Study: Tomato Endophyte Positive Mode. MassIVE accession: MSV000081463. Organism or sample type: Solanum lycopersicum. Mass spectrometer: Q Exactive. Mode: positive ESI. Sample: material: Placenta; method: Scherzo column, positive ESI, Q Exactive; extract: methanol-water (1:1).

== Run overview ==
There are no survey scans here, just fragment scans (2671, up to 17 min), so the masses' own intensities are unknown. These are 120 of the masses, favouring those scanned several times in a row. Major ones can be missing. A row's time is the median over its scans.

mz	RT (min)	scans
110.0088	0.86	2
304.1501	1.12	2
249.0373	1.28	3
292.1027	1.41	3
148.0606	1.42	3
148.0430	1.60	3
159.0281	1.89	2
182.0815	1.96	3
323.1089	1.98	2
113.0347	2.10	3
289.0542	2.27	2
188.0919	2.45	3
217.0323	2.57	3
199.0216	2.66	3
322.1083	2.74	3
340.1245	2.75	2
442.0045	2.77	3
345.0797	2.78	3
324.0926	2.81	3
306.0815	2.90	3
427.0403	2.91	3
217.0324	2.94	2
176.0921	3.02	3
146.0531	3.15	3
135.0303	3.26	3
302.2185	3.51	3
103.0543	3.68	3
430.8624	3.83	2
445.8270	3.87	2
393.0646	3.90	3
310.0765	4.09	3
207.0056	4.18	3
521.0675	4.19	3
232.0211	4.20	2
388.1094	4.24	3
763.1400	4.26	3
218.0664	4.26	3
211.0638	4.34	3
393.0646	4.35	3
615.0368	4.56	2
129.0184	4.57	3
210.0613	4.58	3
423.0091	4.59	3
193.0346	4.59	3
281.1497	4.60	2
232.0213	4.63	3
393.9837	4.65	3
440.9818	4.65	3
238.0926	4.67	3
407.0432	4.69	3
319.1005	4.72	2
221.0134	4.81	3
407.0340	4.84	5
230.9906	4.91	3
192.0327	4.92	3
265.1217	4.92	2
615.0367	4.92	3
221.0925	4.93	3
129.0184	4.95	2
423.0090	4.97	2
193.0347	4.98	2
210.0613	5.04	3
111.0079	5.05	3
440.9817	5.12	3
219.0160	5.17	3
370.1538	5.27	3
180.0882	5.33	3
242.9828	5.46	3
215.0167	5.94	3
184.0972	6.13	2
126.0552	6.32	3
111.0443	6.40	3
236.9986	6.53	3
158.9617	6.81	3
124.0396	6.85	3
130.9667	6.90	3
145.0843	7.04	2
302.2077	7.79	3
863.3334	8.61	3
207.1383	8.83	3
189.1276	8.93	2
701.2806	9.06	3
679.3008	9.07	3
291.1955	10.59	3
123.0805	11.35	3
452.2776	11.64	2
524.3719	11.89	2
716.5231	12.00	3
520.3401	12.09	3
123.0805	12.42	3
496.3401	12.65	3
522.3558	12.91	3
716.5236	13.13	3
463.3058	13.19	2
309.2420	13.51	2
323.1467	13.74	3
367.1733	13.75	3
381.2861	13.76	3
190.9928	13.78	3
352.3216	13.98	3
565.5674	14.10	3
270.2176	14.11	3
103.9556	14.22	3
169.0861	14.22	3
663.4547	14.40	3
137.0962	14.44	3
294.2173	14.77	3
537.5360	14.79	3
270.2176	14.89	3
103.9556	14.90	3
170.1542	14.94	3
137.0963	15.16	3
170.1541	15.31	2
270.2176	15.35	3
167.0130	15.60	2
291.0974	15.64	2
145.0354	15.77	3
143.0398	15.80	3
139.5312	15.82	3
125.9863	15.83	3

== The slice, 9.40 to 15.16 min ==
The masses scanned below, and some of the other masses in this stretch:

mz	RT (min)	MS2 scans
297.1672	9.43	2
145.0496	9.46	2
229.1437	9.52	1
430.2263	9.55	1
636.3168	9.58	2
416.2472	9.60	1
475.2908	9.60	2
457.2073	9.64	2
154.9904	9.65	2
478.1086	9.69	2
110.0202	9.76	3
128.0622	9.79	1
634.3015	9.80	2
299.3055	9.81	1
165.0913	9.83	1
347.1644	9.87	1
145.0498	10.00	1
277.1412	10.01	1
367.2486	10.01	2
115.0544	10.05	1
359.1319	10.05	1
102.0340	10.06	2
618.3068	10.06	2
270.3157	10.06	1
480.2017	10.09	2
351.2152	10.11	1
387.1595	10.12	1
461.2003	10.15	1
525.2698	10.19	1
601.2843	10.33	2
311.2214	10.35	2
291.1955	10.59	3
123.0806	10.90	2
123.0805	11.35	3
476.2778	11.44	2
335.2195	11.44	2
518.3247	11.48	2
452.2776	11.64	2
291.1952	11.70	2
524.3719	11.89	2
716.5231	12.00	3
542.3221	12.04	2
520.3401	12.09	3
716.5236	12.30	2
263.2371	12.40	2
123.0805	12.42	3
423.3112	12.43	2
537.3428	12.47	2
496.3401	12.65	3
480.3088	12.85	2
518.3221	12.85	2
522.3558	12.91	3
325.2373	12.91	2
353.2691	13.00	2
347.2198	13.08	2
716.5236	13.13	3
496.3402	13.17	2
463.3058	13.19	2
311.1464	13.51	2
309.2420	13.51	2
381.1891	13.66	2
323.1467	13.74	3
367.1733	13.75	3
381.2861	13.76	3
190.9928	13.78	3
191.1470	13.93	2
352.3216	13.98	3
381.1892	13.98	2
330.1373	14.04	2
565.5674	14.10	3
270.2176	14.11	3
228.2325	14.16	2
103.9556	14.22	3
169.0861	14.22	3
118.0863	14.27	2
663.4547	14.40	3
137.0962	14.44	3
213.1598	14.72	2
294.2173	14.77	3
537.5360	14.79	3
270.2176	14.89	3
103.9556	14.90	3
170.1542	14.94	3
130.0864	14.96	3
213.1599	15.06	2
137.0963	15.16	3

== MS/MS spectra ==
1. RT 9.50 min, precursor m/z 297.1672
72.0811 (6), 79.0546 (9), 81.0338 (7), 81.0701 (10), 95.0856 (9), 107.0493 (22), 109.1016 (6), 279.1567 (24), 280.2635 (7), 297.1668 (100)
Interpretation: Ion formula probably C14H26NaO5+. Possibly formed in the source.
Peak assignments:
  79.0546 C6H7+
  81.0338 C5H5O+
  81.0701 C6H9+
  95.0856 C7H11+
  107.0493 C7H7O+
  109.1016 C8H13+
  279.1567 C14H24NaO4+ loss of H2O
  297.1668 precursor

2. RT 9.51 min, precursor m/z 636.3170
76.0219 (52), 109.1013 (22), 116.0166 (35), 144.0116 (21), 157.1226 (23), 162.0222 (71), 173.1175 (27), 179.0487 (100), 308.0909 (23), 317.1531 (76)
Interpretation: Ion C28H50N3O11S+, likely [M+H]+ of C28H49N3O11S; structure open. Likely class: Carboxylic acids and derivatives.
Peak assignments:
  76.0219 C2H6NS+
  109.1013 C8H13+
  116.0166 C4H6NOS+
  144.0116 C5H6NO2S+
  157.1226 C9H17O2+
  162.0222 C5H8NO3S+
  173.1175 C9H17O3+

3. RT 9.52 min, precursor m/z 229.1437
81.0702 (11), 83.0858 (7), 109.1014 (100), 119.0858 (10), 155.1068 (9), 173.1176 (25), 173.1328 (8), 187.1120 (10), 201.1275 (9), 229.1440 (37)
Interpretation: Ion C12H21O4+, likely [M+H]+ of C12H20O4; structure open.
Peak assignments:
  81.0702 C6H9+
  83.0858 C6H11+
  109.1014 C8H13+
  119.0858 C9H11+
  155.1068 C9H15O2+ loss of C3H6O2
  173.1176 C9H17O3+ loss of C3H4O
  229.1440 precursor

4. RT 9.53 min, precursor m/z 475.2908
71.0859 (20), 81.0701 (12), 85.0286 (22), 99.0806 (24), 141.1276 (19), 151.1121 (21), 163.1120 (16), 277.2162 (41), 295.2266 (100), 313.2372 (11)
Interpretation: Ion formula probably C24H43O9+.
Peak assignments:
  71.0859 C5H11+
  81.0701 C6H9+
  85.0286 C4H5O2+
  99.0806 C6H11O+
  141.1276 C9H17O+
  151.1121 C10H15O+
  163.1120 C11H15O+
  277.2162 C18H29O2+
  295.2266 C18H31O3+
  313.2372 C18H33O4+

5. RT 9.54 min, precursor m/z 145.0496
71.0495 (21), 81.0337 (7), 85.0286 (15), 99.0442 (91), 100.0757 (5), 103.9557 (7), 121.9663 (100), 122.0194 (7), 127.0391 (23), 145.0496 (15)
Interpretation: Ion formula C6H9O4+; adduct and structure open. Possibly formed in the source.
Peak assignments:
  71.0495 C4H7O+ loss of C2H2O3
  81.0337 C5H5O+ loss of CH2O2 + H2O
  85.0286 C4H5O2+ loss of C2H4O2
  99.0442 C5H7O2+ loss of CH2O2
  127.0391 C6H7O3+ loss of H2O
  145.0496 precursor

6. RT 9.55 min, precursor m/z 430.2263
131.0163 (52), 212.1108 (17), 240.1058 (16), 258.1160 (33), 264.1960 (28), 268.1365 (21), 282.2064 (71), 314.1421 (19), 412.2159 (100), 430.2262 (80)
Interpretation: Ion C21H36NO6S+, likely [M+H]+ of C21H35NO6S; structure open.
Peak assignments:
  131.0163 C5H7O2S+
  212.1108 C11H18NOS+
  240.1058 C12H18NO2S+
  258.1160 C12H20NO3S+
  264.1960 C16H26NO2+
  268.1365 C14H22NO2S+
  282.2064 C16H28NO3+
  314.1421 C15H24NO4S+
  412.2159 C21H34NO5S+ loss of H2O
  430.2262 precursor

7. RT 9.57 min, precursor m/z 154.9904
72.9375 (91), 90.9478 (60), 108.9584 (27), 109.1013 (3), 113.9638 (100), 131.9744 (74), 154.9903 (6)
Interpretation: Likely inorganic or metal-containing ion.

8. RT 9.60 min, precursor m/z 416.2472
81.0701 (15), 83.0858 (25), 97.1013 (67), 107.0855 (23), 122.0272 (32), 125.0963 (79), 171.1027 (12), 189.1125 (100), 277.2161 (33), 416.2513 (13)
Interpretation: Ion formula probably C21H38NO5S+.
Chance of each structure for C21H37NO5S [M+H]+:
  CCCCCC=CC(CC(=O)CCCCCCCC(=O)O)SCC(N)C(=O)O (in silico) (0.15)
  not listed (0.85)
Peak assignments:
  81.0701 C6H9+
  83.0858 C6H11+
  97.1013 C7H13+
  107.0855 C8H11+
  122.0272 C3H8NO2S+
  125.0963 C8H13O+
  171.1027 C9H15O3+
  189.1125 C9H17O4+
  277.2161 C18H29O2+
  416.2513 precursor

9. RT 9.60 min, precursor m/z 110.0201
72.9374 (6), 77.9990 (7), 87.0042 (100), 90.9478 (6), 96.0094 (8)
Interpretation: Likely inorganic or metal-containing ion. This scan alone may not settle the call.

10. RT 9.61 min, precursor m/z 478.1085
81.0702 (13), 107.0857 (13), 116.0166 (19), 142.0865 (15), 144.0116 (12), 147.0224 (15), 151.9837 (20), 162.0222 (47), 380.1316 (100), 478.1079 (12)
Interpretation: Losses from the precursor: H3PO4 to 380.1316. By mass alone: 142.0865 C7H12NO2+, 107.0857 C8H11+, 81.0702 C6H9+.

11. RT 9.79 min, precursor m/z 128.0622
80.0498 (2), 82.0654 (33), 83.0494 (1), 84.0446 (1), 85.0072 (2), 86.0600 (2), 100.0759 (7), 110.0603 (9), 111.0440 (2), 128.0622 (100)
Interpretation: No confident match or formula.

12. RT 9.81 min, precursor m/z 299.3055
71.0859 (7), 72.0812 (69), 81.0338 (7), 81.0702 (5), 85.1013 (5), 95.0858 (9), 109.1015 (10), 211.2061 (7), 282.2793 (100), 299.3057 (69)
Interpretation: Ion C18H39N2O+, likely [M+H]+ of C18H38N2O; structure open. Likely class: Fatty Acyls.
Peak assignments:
  71.0859 C5H11+
  72.0812 C4H10N+
  81.0338 C5H5O+
  81.0702 C6H9+
  85.1013 C6H13+
  95.0858 C7H11+
  109.1015 C8H13+
  211.2061 C14H27O+ loss of C4H12N2
  282.2793 C18H36NO+ loss of NH3
  299.3057 precursor

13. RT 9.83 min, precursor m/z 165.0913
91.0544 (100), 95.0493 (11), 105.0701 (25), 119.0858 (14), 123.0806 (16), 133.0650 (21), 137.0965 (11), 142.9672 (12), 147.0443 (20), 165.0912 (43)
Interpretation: Ion C10H13O2+, likely [M+H]+ of C10H12O2; structure open.
Chance of each structure for C10H12O2 [M+H]+:
  Methyl 3-phenylpropionate, COC(=O)CCc1ccccc1 (0.27)
  not listed (0.73)
Peak assignments:
  91.0544 C7H7+ loss of C3H6O2
  95.0493 C6H7O+ loss of C4H6O
  105.0701 C8H9+ loss of C2H4O2
  119.0858 C9H11+ loss of CH2O2
  123.0806 C8H11O+ loss of C2H2O
  133.0650 C9H9O+ loss of CH4O
  137.0965 C9H13O+ loss of CO
  165.0912 precursor

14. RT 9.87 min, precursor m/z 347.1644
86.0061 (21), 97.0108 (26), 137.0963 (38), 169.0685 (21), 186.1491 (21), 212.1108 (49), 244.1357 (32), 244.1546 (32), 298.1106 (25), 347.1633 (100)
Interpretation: By mass alone: 137.0963 C9H13O+.

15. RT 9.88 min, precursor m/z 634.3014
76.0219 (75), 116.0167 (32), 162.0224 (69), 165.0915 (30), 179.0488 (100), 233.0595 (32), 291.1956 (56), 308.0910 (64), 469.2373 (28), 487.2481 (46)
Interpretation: Ion C28H48N3O11S+, likely [M+H]+ of C28H47N3O11S; structure open. Likely class: Carboxylic acids and derivatives.
Peak assignments:
  76.0219 C2H6NS+
  116.0167 C4H6NOS+
  162.0224 C5H8NO3S+
  165.0915 C10H13O2+
  291.1956 C18H27O3+
  469.2373 C23H37N2O6S+
  487.2481 C23H39N2O7S+

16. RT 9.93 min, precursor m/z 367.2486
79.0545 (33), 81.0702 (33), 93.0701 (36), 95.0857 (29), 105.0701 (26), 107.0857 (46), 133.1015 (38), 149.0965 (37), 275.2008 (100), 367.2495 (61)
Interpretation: Tentatively the lipid MG 18:4;O (C21H34O5, [M+H]+).
Peak assignments:
  79.0545 C6H7+
  81.0702 C6H9+
  93.0701 C7H9+
  95.0857 C7H11+
  105.0701 C8H9+
  107.0857 C8H11+
  133.1015 C10H13+
  149.0965 C10H13O+
  275.2008 C18H27O2+ loss of C3H8O3
  367.2495 precursor

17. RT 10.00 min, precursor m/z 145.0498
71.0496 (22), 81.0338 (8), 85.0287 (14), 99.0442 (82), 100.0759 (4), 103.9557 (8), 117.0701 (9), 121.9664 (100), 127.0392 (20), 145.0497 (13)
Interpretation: Ion formula C6H9O4+; adduct and structure open.
Peak assignments:
  71.0496 C4H7O+ loss of C2H2O3
  81.0338 C5H5O+ loss of CH2O2 + H2O
  85.0287 C4H5O2+ loss of C2H4O2
  99.0442 C5H7O2+ loss of CH2O2
  127.0392 C6H7O3+ loss of H2O
  145.0497 precursor

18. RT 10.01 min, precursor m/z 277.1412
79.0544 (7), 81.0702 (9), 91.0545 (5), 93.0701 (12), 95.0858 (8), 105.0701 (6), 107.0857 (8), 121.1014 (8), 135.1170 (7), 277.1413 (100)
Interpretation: Ion C14H22NaO4+, likely [M+Na]+ of C14H22O4; structure open.
Peak assignments:
  79.0544 C6H7+
  81.0702 C6H9+
  91.0545 C7H7+
  93.0701 C7H9+
  95.0858 C7H11+
  105.0701 C8H9+
  107.0857 C8H11+
  121.1014 C9H13+
  135.1170 C10H15+
  277.1413 precursor

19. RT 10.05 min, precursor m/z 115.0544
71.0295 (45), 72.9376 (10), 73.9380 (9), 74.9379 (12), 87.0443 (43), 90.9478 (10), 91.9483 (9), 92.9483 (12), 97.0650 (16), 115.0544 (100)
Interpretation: Ion formula probably C9H7+. Possibly formed in the source.

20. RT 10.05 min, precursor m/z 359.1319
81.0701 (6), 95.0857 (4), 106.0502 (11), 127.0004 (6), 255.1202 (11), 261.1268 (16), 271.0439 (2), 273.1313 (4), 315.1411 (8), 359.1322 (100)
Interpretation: Ion formula probably C14H24NaO9+. This scan alone may not settle the call.
Peak assignments:
  81.0701 C6H9+
  95.0857 C7H11+
  127.0004 C3H4NaO4+
  255.1202 C11H20NaO5+
  271.0439 C9H12NaO8+ loss of C5H12O
  273.1313 C11H22NaO6+ loss of C3H2O3
  315.1411 C13H24NaO7+ loss of CO2
  359.1322 precursor

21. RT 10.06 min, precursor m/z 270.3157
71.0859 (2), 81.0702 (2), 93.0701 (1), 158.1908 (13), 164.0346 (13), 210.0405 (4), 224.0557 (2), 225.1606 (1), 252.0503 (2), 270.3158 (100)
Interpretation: Ion formula C18H40N+; adduct and structure open.

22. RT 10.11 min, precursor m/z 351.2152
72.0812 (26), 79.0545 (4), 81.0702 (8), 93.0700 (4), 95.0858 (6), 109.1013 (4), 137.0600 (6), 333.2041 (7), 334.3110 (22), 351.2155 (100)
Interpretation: Ion formula C20H31O5+; adduct and structure open. This scan alone may not settle the call.

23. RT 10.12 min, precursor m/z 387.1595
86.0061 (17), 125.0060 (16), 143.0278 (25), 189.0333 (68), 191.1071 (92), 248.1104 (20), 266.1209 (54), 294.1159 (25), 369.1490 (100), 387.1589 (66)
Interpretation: Ion formula probably C17H27N2O6S+.
Peak assignments:
  86.0061 C3H4NS+
  125.0060 C6H5OS+
  143.0278 C5H7N2OS+
  191.1071 C12H15O2+
  248.1104 C14H18NOS+
  266.1209 C14H20NO2S+
  294.1159 C15H20NO3S+ loss of C2H7NO3
  369.1490 C17H25N2O5S+ loss of H2O
  387.1589 precursor

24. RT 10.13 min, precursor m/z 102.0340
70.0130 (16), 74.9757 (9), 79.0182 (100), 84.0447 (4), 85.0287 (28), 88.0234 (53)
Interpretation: Unassigned.

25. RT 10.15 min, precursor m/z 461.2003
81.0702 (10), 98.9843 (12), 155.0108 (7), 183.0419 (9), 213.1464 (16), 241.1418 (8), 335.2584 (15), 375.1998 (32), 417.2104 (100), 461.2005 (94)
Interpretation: Ion formula probably C19H34NaO11+.
Peak assignments:
  81.0702 C6H9+
  213.1464 C10H22NaO3+
  241.1418 C11H22NaO4+
  375.1998 C16H32NaO8+ loss of C3H2O3
  417.2104 C18H34NaO9+ loss of CO2
  461.2005 precursor

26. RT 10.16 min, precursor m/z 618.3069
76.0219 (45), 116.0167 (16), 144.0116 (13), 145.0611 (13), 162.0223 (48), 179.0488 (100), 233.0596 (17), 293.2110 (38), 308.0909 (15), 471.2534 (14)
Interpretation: Ion formula probably C28H48N3O10S+.
Peak assignments:
  76.0219 C2H6NS+
  116.0167 C4H6NOS+
  144.0116 C5H6NO2S+
  145.0611 C5H9N2O3+
  162.0223 C5H8NO3S+
  293.2110 C18H29O3+
  471.2534 C23H39N2O6S+

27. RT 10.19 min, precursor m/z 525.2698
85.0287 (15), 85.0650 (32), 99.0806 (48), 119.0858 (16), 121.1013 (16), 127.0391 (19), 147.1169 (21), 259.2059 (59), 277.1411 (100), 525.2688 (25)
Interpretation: Ion formula C27H41O10+; adduct and structure open.
Peak assignments:
  85.0287 C4H5O2+
  85.0650 C5H9O+
  99.0806 C6H11O+
  119.0858 C9H11+
  121.1013 C9H13+
  127.0391 C6H7O3+
  147.1169 C11H15+
  259.2059 C18H27O+
  525.2688 precursor

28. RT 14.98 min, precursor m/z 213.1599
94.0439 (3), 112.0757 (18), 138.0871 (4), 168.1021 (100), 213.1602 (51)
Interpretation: Ion C11H21N2O2+, likely [M+H]+ of C11H20N2O2; structure open.
Peak assignments:
  112.0757 C6H10NO+
  168.1021 C9H14NO2+ loss of C2H7N
  213.1602 precursor

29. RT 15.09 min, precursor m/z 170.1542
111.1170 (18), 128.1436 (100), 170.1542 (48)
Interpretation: Ion C10H20NO+, likely [M+H]+ of C10H19NO; structure open.
Peak assignments:
  111.1170 C8H15+ loss of C2H5NO
  128.1436 C8H18N+ loss of C2H2O
  170.1542 precursor

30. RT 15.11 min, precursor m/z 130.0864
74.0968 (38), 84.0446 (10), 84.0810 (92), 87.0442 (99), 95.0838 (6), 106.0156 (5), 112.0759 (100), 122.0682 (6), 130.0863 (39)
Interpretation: Ion C6H12NO2+, likely [M+H]+ of C6H11NO2; structure open.
Chance of each structure for C6H11NO2 [M+H]+:
  4-(ethenylamino)butanoic acid, C=CNCCCC(=O)O (0.11)
  2-aminoethyl methacrylate, C=C(C)C(=O)OCCN (0.03)
  not listed (0.86)
Peak assignments:
  74.0968 C4H12N+ loss of C2O2
  84.0446 C4H6NO+ loss of C2H6O
  84.0810 C5H10N+ loss of CH2O2
  87.0442 C4H7O2+ loss of C2H5N
  112.0759 C6H10NO+ loss of H2O
  130.0863 precursor

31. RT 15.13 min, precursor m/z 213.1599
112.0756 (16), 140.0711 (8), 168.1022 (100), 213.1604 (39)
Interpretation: Ion C11H21N2O2+, likely [M+H]+ of C11H20N2O2; structure open.
Peak assignments:
  112.0756 C6H10NO+
  140.0711 C7H10NO2+ loss of C4H11N
  168.1022 C9H14NO2+ loss of C2H7N
  213.1604 precursor

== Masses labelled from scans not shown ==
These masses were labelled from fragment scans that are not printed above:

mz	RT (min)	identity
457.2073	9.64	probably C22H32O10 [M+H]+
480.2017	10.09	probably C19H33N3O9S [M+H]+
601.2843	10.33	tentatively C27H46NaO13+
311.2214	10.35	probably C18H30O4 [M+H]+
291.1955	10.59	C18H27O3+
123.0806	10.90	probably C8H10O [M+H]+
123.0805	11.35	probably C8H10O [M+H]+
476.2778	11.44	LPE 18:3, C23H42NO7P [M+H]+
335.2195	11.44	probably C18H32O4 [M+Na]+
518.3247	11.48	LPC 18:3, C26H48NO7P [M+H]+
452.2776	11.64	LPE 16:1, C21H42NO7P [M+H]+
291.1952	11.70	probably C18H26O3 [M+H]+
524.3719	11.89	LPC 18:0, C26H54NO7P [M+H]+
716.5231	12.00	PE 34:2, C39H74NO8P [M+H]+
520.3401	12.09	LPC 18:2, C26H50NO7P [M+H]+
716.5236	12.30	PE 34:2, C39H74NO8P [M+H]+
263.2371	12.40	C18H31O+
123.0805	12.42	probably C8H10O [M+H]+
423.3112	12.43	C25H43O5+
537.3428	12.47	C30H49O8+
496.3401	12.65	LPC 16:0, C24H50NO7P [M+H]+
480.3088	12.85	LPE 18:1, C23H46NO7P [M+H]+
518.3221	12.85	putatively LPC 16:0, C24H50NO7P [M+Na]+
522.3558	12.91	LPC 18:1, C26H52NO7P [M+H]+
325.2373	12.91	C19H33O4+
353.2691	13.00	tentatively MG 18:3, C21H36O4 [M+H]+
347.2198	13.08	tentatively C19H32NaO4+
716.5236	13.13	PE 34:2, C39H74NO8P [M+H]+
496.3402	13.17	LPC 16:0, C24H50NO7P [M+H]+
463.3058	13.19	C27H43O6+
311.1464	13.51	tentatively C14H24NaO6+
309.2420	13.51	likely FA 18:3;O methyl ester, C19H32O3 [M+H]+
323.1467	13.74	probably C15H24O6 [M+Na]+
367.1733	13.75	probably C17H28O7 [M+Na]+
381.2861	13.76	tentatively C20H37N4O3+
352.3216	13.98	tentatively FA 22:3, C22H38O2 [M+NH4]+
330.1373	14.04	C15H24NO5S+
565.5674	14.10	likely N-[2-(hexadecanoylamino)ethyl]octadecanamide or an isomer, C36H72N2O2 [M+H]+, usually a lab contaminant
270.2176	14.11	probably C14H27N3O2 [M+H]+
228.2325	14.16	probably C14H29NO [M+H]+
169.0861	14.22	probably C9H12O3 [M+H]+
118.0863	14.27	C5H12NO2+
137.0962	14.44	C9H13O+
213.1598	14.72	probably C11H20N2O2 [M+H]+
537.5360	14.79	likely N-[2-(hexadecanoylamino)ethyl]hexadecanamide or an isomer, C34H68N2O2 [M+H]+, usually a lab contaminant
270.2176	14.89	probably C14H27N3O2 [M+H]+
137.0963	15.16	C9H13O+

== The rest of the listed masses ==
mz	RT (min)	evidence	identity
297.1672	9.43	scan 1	tentatively C14H26NaO5+
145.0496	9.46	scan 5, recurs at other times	C6H9O4+ (perhaps background, or a peak's tail)
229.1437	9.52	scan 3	probably C12H20O4 [M+H]+
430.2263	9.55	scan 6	probably C21H35NO6S [M+H]+
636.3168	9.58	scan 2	probably C28H49N3O11S [M+H]+
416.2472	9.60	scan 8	tentatively C21H38NO5S+
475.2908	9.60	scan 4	tentatively C24H43O9+
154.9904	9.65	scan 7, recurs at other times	probably an inorganic or metal-containing ion (perhaps background, or a peak's tail)
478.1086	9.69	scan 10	unknown
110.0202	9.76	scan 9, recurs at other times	probably an inorganic or metal-containing ion (perhaps background, or a peak's tail)
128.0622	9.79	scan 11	unknown
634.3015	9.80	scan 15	probably C28H47N3O11S [M+H]+
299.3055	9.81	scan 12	probably C18H38N2O [M+H]+
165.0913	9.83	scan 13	probably C10H12O2 [M+H]+
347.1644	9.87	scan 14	unknown
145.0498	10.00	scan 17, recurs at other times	C6H9O4+ (perhaps background, or a peak's tail)
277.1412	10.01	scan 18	probably C14H22O4 [M+Na]+
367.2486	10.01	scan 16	tentatively MG 18:4;O, C21H34O5 [M+H]+
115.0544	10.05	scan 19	tentatively C9H7+
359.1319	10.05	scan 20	tentatively C14H24NaO9+
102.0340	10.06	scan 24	unknown
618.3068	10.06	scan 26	tentatively C28H48N3O10S+
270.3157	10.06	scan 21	probably C18H40N+
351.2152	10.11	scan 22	probably C20H31O5+
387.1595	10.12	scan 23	tentatively C17H27N2O6S+
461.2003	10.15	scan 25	tentatively C19H34NaO11+
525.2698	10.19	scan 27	C27H41O10+
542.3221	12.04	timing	probably [M+Na]+ of the molecule that gives 520.3401 (LPC 18:2)
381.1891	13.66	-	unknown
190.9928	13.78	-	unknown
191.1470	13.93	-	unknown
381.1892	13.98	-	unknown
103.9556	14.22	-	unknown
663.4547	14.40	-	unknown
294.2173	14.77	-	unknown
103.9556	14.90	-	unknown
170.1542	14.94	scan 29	probably C10H19NO [M+H]+
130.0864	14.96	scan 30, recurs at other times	probably C6H11NO2 [M+H]+ (perhaps background, or a peak's tail)
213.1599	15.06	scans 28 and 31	probably C11H20N2O2 [M+H]+

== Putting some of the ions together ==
- At 12.09 min, 2 masses probably come from one molecule, LPC 18:2 (C26H50NO7P): 520.3401 [M+H]+ and 542.3221 [M+Na]+.